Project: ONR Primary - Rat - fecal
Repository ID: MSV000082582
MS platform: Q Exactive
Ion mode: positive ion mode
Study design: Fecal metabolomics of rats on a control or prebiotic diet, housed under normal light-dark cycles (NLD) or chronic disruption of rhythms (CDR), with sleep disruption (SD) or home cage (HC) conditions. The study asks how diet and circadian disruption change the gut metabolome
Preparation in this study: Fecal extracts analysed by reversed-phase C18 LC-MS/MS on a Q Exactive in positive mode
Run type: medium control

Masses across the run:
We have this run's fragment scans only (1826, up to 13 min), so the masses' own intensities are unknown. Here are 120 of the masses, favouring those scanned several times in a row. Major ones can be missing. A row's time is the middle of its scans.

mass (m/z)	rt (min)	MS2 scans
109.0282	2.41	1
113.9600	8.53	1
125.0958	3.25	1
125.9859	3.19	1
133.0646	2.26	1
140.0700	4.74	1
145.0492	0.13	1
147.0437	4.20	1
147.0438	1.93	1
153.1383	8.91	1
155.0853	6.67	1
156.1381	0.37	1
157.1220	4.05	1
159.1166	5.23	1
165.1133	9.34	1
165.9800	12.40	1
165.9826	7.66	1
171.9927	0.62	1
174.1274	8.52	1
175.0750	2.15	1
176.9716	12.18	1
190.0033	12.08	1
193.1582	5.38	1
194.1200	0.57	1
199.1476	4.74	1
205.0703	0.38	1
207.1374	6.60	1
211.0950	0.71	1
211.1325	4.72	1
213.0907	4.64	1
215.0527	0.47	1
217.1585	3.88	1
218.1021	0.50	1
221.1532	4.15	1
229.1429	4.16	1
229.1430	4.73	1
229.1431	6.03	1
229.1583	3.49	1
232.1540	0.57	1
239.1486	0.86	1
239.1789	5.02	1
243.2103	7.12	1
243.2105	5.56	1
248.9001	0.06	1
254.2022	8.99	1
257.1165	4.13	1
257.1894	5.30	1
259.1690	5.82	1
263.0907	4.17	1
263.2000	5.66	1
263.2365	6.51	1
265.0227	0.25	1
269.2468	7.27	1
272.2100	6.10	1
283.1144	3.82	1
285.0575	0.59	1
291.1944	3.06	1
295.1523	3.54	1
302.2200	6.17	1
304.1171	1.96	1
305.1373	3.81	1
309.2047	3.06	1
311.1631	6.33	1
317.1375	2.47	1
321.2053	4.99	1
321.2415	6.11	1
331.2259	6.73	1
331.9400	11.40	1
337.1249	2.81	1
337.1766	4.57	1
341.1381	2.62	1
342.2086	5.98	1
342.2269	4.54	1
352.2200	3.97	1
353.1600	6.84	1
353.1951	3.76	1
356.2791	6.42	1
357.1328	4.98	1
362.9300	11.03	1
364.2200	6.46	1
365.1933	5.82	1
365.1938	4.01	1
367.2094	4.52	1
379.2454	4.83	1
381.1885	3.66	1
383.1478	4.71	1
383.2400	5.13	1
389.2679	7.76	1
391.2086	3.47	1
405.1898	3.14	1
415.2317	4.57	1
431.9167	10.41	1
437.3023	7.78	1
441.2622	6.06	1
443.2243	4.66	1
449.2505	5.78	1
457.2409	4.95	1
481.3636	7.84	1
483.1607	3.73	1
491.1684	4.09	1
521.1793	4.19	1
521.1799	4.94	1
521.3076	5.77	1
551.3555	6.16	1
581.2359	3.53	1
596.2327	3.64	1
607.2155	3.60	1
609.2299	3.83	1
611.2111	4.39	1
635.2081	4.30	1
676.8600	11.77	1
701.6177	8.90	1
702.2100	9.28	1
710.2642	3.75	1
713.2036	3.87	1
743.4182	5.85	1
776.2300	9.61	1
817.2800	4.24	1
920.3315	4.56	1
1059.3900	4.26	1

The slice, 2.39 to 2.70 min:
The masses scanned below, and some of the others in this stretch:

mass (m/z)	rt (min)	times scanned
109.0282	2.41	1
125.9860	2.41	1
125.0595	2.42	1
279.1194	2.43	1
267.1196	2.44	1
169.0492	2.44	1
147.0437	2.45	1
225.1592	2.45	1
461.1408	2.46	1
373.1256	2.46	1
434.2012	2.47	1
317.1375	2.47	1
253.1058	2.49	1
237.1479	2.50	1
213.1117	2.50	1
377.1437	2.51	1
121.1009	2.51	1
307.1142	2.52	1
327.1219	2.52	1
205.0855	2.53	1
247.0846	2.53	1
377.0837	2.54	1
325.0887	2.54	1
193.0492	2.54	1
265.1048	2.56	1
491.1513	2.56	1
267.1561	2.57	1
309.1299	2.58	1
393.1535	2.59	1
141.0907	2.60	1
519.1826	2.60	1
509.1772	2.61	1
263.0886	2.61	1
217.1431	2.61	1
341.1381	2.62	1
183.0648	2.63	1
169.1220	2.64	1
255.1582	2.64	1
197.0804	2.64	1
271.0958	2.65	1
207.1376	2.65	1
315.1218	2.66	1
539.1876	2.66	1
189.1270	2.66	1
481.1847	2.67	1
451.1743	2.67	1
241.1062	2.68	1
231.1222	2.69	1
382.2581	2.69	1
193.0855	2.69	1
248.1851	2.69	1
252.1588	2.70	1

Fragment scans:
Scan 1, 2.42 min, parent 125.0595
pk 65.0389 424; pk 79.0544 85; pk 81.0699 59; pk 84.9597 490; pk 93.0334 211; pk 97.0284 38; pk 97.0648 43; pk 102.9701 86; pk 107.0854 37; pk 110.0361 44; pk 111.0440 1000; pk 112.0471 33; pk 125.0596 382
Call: [M+H]+ of C7H8O2, probably Guaiacol, COc1ccccc1O. Class: Phenols.
Candidates for C7H8O2 [M+H]+, with the chance of each: Guaiacol, COc1ccccc1O 0.83; methyl cyclopenta-1,4-diene-1-carboxylate, COC(=O)C1=CCC=C1 0.06; none of these 0.11
Peak assignments: m/z 125.0596 C7H9O2+ (precursor); m/z 111.0440 C6H7O2+ loss of CH2; m/z 97.0648 C6H9O+ loss of CO; m/z 93.0334 C6H5O+ loss of CH4O; m/z 81.0699 C6H9+ loss of CO2; m/z 79.0544 C6H7+ loss of CH2O2; m/z 65.0389 C5H5+ loss of C2H4O2

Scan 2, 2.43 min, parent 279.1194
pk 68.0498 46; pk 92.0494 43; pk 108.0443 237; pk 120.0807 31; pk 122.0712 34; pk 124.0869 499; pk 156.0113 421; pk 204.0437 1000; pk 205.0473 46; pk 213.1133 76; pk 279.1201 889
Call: Ion formula C13H20NaO5+; adduct and structure open. This ion alone may not settle the call.

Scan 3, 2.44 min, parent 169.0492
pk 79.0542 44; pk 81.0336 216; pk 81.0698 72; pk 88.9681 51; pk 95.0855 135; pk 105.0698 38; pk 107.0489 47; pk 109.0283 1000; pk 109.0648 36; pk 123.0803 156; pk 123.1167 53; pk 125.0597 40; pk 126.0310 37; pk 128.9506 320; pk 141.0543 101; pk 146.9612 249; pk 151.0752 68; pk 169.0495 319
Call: Ion formula C8H9O4+; adduct and structure open. A better scan would help confirm this.
Candidates for C8H8O4 [M+H]+, with the chance of each: [(3R,7S)-4-oxo-1-oxaspiro[2.4]hept-5-en-7-yl] acetate, CC(=O)OC1C=CC(=O)C12CO2 0.13; 5-Hydroxyvanillin, COc1cc(C=O)cc(O)c1O 0.12; (1-hydroxy-4-oxocyclohexa-2,5-dien-1-yl) acetate, CC(=O)OC1(O)C=CC(=O)C=C1 0.04; none of these 0.71
Peak assignments: m/z 169.0495 C8H9O4+ (precursor); m/z 141.0543 C7H9O3+ loss of CO; m/z 125.0597 C7H9O2+ loss of CO2; m/z 109.0283 C6H5O2+ loss of C2H4O2; m/z 107.0489 C7H7O+ loss of CH2O3; m/z 81.0698 C6H9+ loss of C2O4; m/z 81.0336 C5H5O+ loss of C3H4O3; m/z 79.0542 C6H7+ loss of C2H2O4

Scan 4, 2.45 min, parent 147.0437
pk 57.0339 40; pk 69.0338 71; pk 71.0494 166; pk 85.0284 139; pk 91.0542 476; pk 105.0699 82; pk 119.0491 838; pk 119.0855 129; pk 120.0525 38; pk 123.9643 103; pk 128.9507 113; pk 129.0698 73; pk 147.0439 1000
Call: Ion formula C9H7O2+; adduct and structure open.
Peak assignments: m/z 147.0439 C9H7O2+ (precursor); m/z 119.0491 C8H7O+ loss of CO; m/z 91.0542 C7H7+ loss of C2O2

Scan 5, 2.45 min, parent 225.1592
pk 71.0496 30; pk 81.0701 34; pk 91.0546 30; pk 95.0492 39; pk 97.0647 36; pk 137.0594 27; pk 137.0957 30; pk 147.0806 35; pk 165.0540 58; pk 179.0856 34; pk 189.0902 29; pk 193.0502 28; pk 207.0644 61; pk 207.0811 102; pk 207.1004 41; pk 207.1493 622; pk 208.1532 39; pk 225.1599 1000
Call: Ion formula C12H21N2O2+; adduct and structure open.
Peak assignments: m/z 225.1599 C12H21N2O2+ (precursor); m/z 207.1493 C12H19N2O+ loss of H2O; m/z 147.0806 C10H11O+; m/z 137.0957 C9H13O+ loss of C3H8N2O; m/z 137.0594 C8H9O2+ loss of C4H12N2; m/z 97.0647 C6H9O+; m/z 95.0492 C6H7O+; m/z 91.0546 C7H7+; m/z 81.0701 C6H9+; m/z 71.0496 C4H7O+

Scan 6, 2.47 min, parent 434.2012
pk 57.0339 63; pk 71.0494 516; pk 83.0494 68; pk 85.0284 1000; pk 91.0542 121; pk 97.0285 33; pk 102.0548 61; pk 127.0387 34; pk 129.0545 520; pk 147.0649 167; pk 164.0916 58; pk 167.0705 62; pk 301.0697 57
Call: Ion formula C19H32NO10+; adduct and structure open.
Peak assignments: m/z 167.0705 C9H11O3+; m/z 164.0916 C6H14NO4+; m/z 147.0649 C6H11O4+; m/z 129.0545 C6H9O3+; m/z 91.0542 C7H7+; m/z 85.0284 C4H5O2+; m/z 83.0494 C5H7O+; m/z 71.0494 C4H7O+; m/z 57.0339 C3H5O+

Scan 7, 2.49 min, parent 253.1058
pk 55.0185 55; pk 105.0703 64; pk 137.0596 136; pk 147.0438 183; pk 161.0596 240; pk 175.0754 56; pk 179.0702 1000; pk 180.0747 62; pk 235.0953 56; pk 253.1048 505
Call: Candidate ion formulas, none certain: C13H17O5+, score 0.79. The first would be C13H16O5 as [M+H]+. Under C13H17O5+: fragment formulas: 235.0953 C13H15O4+, 179.0702 C10H11O3+, 175.0754 C11H11O2+, 161.0596 C10H9O2+, 147.0438 C9H7O2+, 137.0596 C8H9O2+, 105.0703 C8H9+, 55.0185 C3H3O+.

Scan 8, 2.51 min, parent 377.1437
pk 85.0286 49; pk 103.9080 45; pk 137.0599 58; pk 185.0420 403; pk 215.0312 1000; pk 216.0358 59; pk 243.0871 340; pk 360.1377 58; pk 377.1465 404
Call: Ion formula C17H21N4O6+; adduct and structure open. A better scan would help confirm this.

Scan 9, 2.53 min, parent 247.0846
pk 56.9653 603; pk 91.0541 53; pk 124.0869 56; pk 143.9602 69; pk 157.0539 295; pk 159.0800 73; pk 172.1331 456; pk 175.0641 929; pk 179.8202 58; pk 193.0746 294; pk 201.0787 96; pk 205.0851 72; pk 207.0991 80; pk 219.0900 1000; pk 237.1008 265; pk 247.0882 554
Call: Precursor loses CO to 219.0900. Low-mass fragments fit 124.0869 C6H10N3+, 91.0541 C7H7+.

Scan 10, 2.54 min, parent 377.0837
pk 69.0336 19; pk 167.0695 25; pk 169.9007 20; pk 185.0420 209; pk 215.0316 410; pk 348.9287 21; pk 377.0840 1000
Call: Tentatively Scopolin, COc1cc2ccc(=O)oc2cc1OC1OC(CO)C(O)C(O)C1O or a related isomer (C16H18O9, [M+Na]+).
Candidates for C16H18O9 [M+Na]+, with the chance of each: Scopolin, COc1cc2ccc(=O)oc2cc1OC1OC(CO)C(O)C(O)C1O 0.15; COc1cc(=O)c2c(OC3OC(CO)C(O)C(O)C3O)cccc2o1 0.04; none of these 0.81
Peak assignments: m/z 377.0840 C16H18NaO9+ (precursor); m/z 215.0316 C10H8NaO4+; m/z 185.0420 C6H10NaO5+; m/z 167.0695 C9H11O3+; m/z 69.0336 C4H5O+

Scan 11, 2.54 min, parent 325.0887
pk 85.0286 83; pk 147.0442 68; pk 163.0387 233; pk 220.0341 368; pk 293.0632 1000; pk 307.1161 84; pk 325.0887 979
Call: Tentative composition C13H18NaO8+.
Candidates for C13H18O8 [M+Na]+, with the chance of each: C=C1OC(OC)C(OC(C)=O)C(OC(C)=O)C1OC(C)=O 0.10; none of these 0.90
Peak assignments: m/z 325.0887 C13H18NaO8+ (precursor); m/z 293.0632 C12H14NaO7+ loss of CH4O; m/z 220.0341 C9H9NaO5+•; m/z 163.0387 C9H7O3+; m/z 147.0442 C9H7O2+; m/z 85.0286 C4H5O2+

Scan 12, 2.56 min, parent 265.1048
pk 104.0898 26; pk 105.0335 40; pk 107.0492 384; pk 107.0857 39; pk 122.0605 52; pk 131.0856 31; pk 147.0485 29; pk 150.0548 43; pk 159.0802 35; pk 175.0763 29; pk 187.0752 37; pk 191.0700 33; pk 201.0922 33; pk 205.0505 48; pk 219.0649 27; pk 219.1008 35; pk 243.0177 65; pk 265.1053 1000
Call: Low-mass fragments fit 122.0605 C7H8NO+, 107.0857 C8H11+, 107.0492 C7H7O+.

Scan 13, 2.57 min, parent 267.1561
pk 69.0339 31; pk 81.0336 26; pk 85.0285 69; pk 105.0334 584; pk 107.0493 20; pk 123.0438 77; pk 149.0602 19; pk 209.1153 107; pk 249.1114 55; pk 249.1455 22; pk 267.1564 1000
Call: Tentative composition C13H24NaO4+. The call may need more than this one scan.
Peak assignments: m/z 267.1564 C13H24NaO4+ (precursor); m/z 209.1153 C10H18NaO3+ loss of C3H6O; m/z 123.0438 C7H7O2+; m/z 105.0334 C7H5O+; m/z 85.0285 C4H5O2+; m/z 81.0336 C5H5O+; m/z 69.0339 C4H5O+

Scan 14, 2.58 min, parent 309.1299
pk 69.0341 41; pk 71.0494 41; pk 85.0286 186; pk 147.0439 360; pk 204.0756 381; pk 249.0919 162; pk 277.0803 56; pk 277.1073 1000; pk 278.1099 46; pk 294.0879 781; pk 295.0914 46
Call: Ion formula C14H22NaO6+; adduct and structure open. This ion alone may not settle the call.

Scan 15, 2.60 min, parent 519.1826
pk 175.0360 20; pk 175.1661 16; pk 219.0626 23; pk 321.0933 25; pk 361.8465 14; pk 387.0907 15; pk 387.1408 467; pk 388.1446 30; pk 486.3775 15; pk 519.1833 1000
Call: Tentative composition C24H32NaO11+.
Peak assignments: m/z 519.1833 C24H32NaO11+ (precursor); m/z 387.1408 C19H24NaO7+; m/z 321.0933 C14H18NaO7+; m/z 219.0626 C10H12NaO4+; m/z 175.0360 C8H8NaO3+

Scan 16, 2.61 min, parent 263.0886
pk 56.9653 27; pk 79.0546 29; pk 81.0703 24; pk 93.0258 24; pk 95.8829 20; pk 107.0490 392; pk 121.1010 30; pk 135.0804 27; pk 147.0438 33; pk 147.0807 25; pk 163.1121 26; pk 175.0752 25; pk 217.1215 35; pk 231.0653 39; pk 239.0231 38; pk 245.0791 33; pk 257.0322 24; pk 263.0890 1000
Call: Tentative composition C12H16NaO5+.
Peak assignments: m/z 263.0890 C12H16NaO5+ (precursor); m/z 245.0791 C12H14NaO4+ loss of H2O; m/z 175.0752 C11H11O2+; m/z 147.0807 C10H11O+; m/z 147.0438 C9H7O2+; m/z 135.0804 C9H11O+; m/z 121.1010 C9H13+; m/z 107.0490 C7H7O+; m/z 81.0703 C6H9+; m/z 79.0546 C6H7+

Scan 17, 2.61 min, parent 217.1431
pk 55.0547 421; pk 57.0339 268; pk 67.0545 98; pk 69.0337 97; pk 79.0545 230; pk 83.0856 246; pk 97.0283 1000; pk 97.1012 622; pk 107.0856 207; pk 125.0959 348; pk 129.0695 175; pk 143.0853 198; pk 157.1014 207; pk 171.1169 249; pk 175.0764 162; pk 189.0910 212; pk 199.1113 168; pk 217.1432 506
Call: A weak lead: MG 8:0;O, C11H22O5, [M+H-H2O]+.
Peak assignments: m/z 217.1432 C11H21O4+ (precursor); m/z 129.0695 C10H9+; m/z 125.0959 C8H13O+ loss of C3H8O3; m/z 107.0856 C8H11+; m/z 97.1012 C7H13+; m/z 97.0283 C5H5O2+; m/z 83.0856 C6H11+; m/z 79.0545 C6H7+; m/z 69.0337 C4H5O+; m/z 67.0545 C5H7+; m/z 57.0339 C3H5O+; m/z 55.0547 C4H7+

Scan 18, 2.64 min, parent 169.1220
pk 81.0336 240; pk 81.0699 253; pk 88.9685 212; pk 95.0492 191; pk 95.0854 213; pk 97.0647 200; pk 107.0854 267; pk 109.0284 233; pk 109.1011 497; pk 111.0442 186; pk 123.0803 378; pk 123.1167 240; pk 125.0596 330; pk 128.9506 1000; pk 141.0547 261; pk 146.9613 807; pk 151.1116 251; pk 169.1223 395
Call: Likely formula C10H16O2 ([M+H]+, ion C10H17O2+).
Peak assignments: m/z 169.1223 C10H17O2+ (precursor); m/z 151.1116 C10H15O+ loss of H2O; m/z 125.0596 C7H9O2+ loss of C3H8; m/z 123.1167 C9H15+ loss of CH2O2; m/z 123.0803 C8H11O+ loss of C2H6O; m/z 111.0442 C6H7O2+ loss of C4H10; m/z 109.1011 C8H13+ loss of C2H4O2; m/z 107.0854 C8H11+ loss of C2H6O2; m/z 97.0647 C6H9O+ loss of C4H8O; m/z 95.0854 C7H11+ loss of C3H6O2; m/z 95.0492 C6H7O+ loss of C4H10O; m/z 81.0699 C6H9+ loss of C4H8O2; m/z 81.0336 C5H5O+ loss of C5H12O

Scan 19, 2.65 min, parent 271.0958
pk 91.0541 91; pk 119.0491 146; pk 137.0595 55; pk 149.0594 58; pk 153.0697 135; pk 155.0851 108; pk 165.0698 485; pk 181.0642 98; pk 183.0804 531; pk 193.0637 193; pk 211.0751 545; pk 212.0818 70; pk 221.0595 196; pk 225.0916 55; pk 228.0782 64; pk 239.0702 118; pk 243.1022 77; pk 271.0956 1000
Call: Tentatively COc1cc(C=Cc2ccc(O)c(C=O)c2)ccc1O or a related isomer (C16H14O4, [M+H]+).
Candidates for C16H14O4 [M+H]+, with the chance of each: COc1cc(C=Cc2ccc(O)c(C=O)c2)ccc1O 0.12; COc1cc(C=Cc2ccc(O)cc2)cc(C=O)c1O (in silico) 0.05; none of these 0.83
Peak assignments: m/z 271.0956 C16H15O4+ (precursor); m/z 243.1022 C15H15O3+ loss of CO; m/z 239.0702 C15H11O3+ loss of CH4O; m/z 228.0782 C14H12O3+•; m/z 225.0916 C15H13O2+ loss of CH2O2; m/z 221.0595 C15H9O2+; m/z 211.0751 C14H11O2+ loss of C2H4O2; m/z 193.0637 C14H9O+ loss of C2H6O3; m/z 183.0804 C13H11O+ loss of C3H4O3; m/z 181.0642 C13H9O+ loss of C3H6O3; m/z 165.0698 C13H9+; m/z 155.0851 C12H11+; m/z 153.0697 C12H9+; m/z 149.0594 C9H9O2+; m/z 137.0595 C8H9O2+; m/z 119.0491 C8H7O+; m/z 91.0541 C7H7+

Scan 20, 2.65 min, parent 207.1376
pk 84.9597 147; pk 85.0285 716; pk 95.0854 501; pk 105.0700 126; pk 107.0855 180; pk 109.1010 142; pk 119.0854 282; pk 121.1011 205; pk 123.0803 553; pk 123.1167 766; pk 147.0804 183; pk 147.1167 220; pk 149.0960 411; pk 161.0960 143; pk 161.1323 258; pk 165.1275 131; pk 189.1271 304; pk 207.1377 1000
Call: Ion formula C13H19O2+; adduct and structure open.
Peak assignments: m/z 207.1377 C13H19O2+ (precursor); m/z 189.1271 C13H17O+ loss of H2O; m/z 165.1275 C11H17O+ loss of C2H2O; m/z 161.1323 C12H17+ loss of CH2O2; m/z 161.0960 C11H13O+ loss of C2H6O; m/z 149.0960 C10H13O+ loss of C3H6O; m/z 147.1167 C11H15+ loss of C2H4O2; m/z 147.0804 C10H11O+ loss of C3H8O; m/z 123.1167 C9H15+ loss of C4H4O2; m/z 123.0803 C8H11O+ loss of C5H8O; m/z 121.1011 C9H13+ loss of C4H6O2; m/z 119.0854 C9H11+ loss of C4H8O2; m/z 109.1010 C8H13+ loss of C5H6O2; m/z 107.0855 C8H11+; m/z 105.0700 C8H9+; m/z 95.0854 C7H11+; m/z 85.0285 C4H5O2+

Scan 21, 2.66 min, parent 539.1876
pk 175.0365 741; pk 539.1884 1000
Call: Tentative composition C27H32NaO10+.
Candidates for C27H32O10 [M+Na]+, with the chance of each: COc1cc(C(O)C(CO)Oc2ccc(C(O)C(CO)c3ccc(O)c(OC)c3)cc2OC)ccc1O 0.29; none of these 0.71
Peak assignments: m/z 539.1884 C27H32NaO10+ (precursor); m/z 175.0365 C8H8NaO3+

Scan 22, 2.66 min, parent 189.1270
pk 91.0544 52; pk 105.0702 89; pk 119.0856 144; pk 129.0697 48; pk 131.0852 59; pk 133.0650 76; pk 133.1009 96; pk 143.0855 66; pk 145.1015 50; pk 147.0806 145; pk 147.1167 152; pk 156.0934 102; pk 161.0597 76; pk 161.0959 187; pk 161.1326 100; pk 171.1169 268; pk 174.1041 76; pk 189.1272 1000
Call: Ion formula C13H17O+; adduct and structure open.
Peak assignments: m/z 189.1272 C13H17O+ (precursor); m/z 174.1041 C12H14O+•; m/z 171.1169 C13H15+ loss of H2O; m/z 161.1326 C12H17+ loss of CO; m/z 161.0959 C11H13O+ loss of C2H4; m/z 156.0934 C12H12+•; m/z 147.1167 C11H15+ loss of C2H2O; m/z 147.0806 C10H11O+ loss of C3H6; m/z 145.1015 C11H13+ loss of C2H4O; m/z 143.0855 C11H11+ loss of C2H6O; m/z 133.1009 C10H13+ loss of C3H4O; m/z 133.0650 C9H9O+ loss of C4H8; m/z 131.0852 C10H11+ loss of C3H6O; m/z 129.0697 C10H9+ loss of C3H8O; m/z 119.0856 C9H11+ loss of C4H6O; m/z 105.0702 C8H9+ loss of C5H8O; m/z 91.0544 C7H7+ loss of C6H10O

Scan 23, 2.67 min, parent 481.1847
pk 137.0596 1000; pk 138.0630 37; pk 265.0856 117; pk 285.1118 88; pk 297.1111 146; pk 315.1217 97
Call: Tentative composition C27H29O8+.
Peak assignments: m/z 315.1217 C18H19O5+; m/z 297.1111 C18H17O4+; m/z 285.1118 C17H17O4+; m/z 265.0856 C17H13O3+; m/z 137.0596 C8H9O2+

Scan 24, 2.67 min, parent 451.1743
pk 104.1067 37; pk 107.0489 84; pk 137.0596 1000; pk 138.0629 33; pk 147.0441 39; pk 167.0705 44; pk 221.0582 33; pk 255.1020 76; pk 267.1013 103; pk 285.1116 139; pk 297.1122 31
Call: Likely formula C26H26O7 ([M+H]+, ion C26H27O7+).
Candidates for C26H26O7 [M+H]+, with the chance of each: COc1cc(C2Oc3cc(OCCO)c4c(c3CC2O)CCc2cc(O)ccc2-4)ccc1O 0.50; none of these 0.50
Peak assignments: m/z 285.1116 C17H17O4+; m/z 267.1013 C17H15O3+; m/z 255.1020 C16H15O3+; m/z 167.0705 C9H11O3+; m/z 137.0596 C8H9O2+; m/z 107.0489 C7H7O+

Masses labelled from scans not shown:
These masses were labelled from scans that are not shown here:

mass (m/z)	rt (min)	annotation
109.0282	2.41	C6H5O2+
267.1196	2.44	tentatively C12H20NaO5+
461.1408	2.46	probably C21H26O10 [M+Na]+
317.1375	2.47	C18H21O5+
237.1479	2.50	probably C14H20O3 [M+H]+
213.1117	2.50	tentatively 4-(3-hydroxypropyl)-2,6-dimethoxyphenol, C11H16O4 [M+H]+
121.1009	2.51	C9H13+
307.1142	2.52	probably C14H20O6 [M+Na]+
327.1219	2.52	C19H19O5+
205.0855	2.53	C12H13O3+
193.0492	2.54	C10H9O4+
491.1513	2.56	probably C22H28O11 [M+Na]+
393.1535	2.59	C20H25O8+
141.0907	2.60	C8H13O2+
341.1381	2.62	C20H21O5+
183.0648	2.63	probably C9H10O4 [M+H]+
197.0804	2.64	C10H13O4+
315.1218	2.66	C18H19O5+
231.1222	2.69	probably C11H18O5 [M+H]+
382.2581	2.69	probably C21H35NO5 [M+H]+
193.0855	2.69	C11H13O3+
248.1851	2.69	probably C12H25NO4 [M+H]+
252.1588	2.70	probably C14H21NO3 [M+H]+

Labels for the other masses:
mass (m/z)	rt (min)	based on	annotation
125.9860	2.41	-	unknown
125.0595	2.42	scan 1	likely Guaiacol, C7H8O2 [M+H]+
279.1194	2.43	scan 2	probably C13H20NaO5+
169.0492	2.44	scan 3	probably C8H9O4+
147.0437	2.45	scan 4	C9H7O2+
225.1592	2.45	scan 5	C12H21N2O2+
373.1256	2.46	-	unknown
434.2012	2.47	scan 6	C19H32NO10+
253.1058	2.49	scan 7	unknown
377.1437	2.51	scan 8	probably C17H21N4O6+
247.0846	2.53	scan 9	unknown
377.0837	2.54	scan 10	tentatively Scopolin or an isomer, C16H18O9 [M+Na]+
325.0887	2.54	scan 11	tentatively C13H18NaO8+
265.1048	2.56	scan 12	unknown
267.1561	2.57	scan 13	tentatively C13H24NaO4+
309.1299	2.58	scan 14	probably C14H22NaO6+
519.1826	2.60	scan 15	tentatively C24H32NaO11+
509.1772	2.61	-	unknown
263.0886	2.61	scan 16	tentatively C12H16NaO5+
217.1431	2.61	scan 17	tentatively MG 8:0;O, C11H22O5 [M+H-H2O]+
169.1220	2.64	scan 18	probably C10H16O2 [M+H]+
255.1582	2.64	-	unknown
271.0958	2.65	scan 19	tentatively COc1cc(C=Cc2ccc(O)c(C=O)c2)ccc1O or an isomer, C16H14O4 [M+H]+
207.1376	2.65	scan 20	C13H19O2+
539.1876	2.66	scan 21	tentatively C27H32NaO10+
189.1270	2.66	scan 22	C13H17O+
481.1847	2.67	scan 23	tentatively C27H29O8+
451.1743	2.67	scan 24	probably C26H26O7 [M+H]+
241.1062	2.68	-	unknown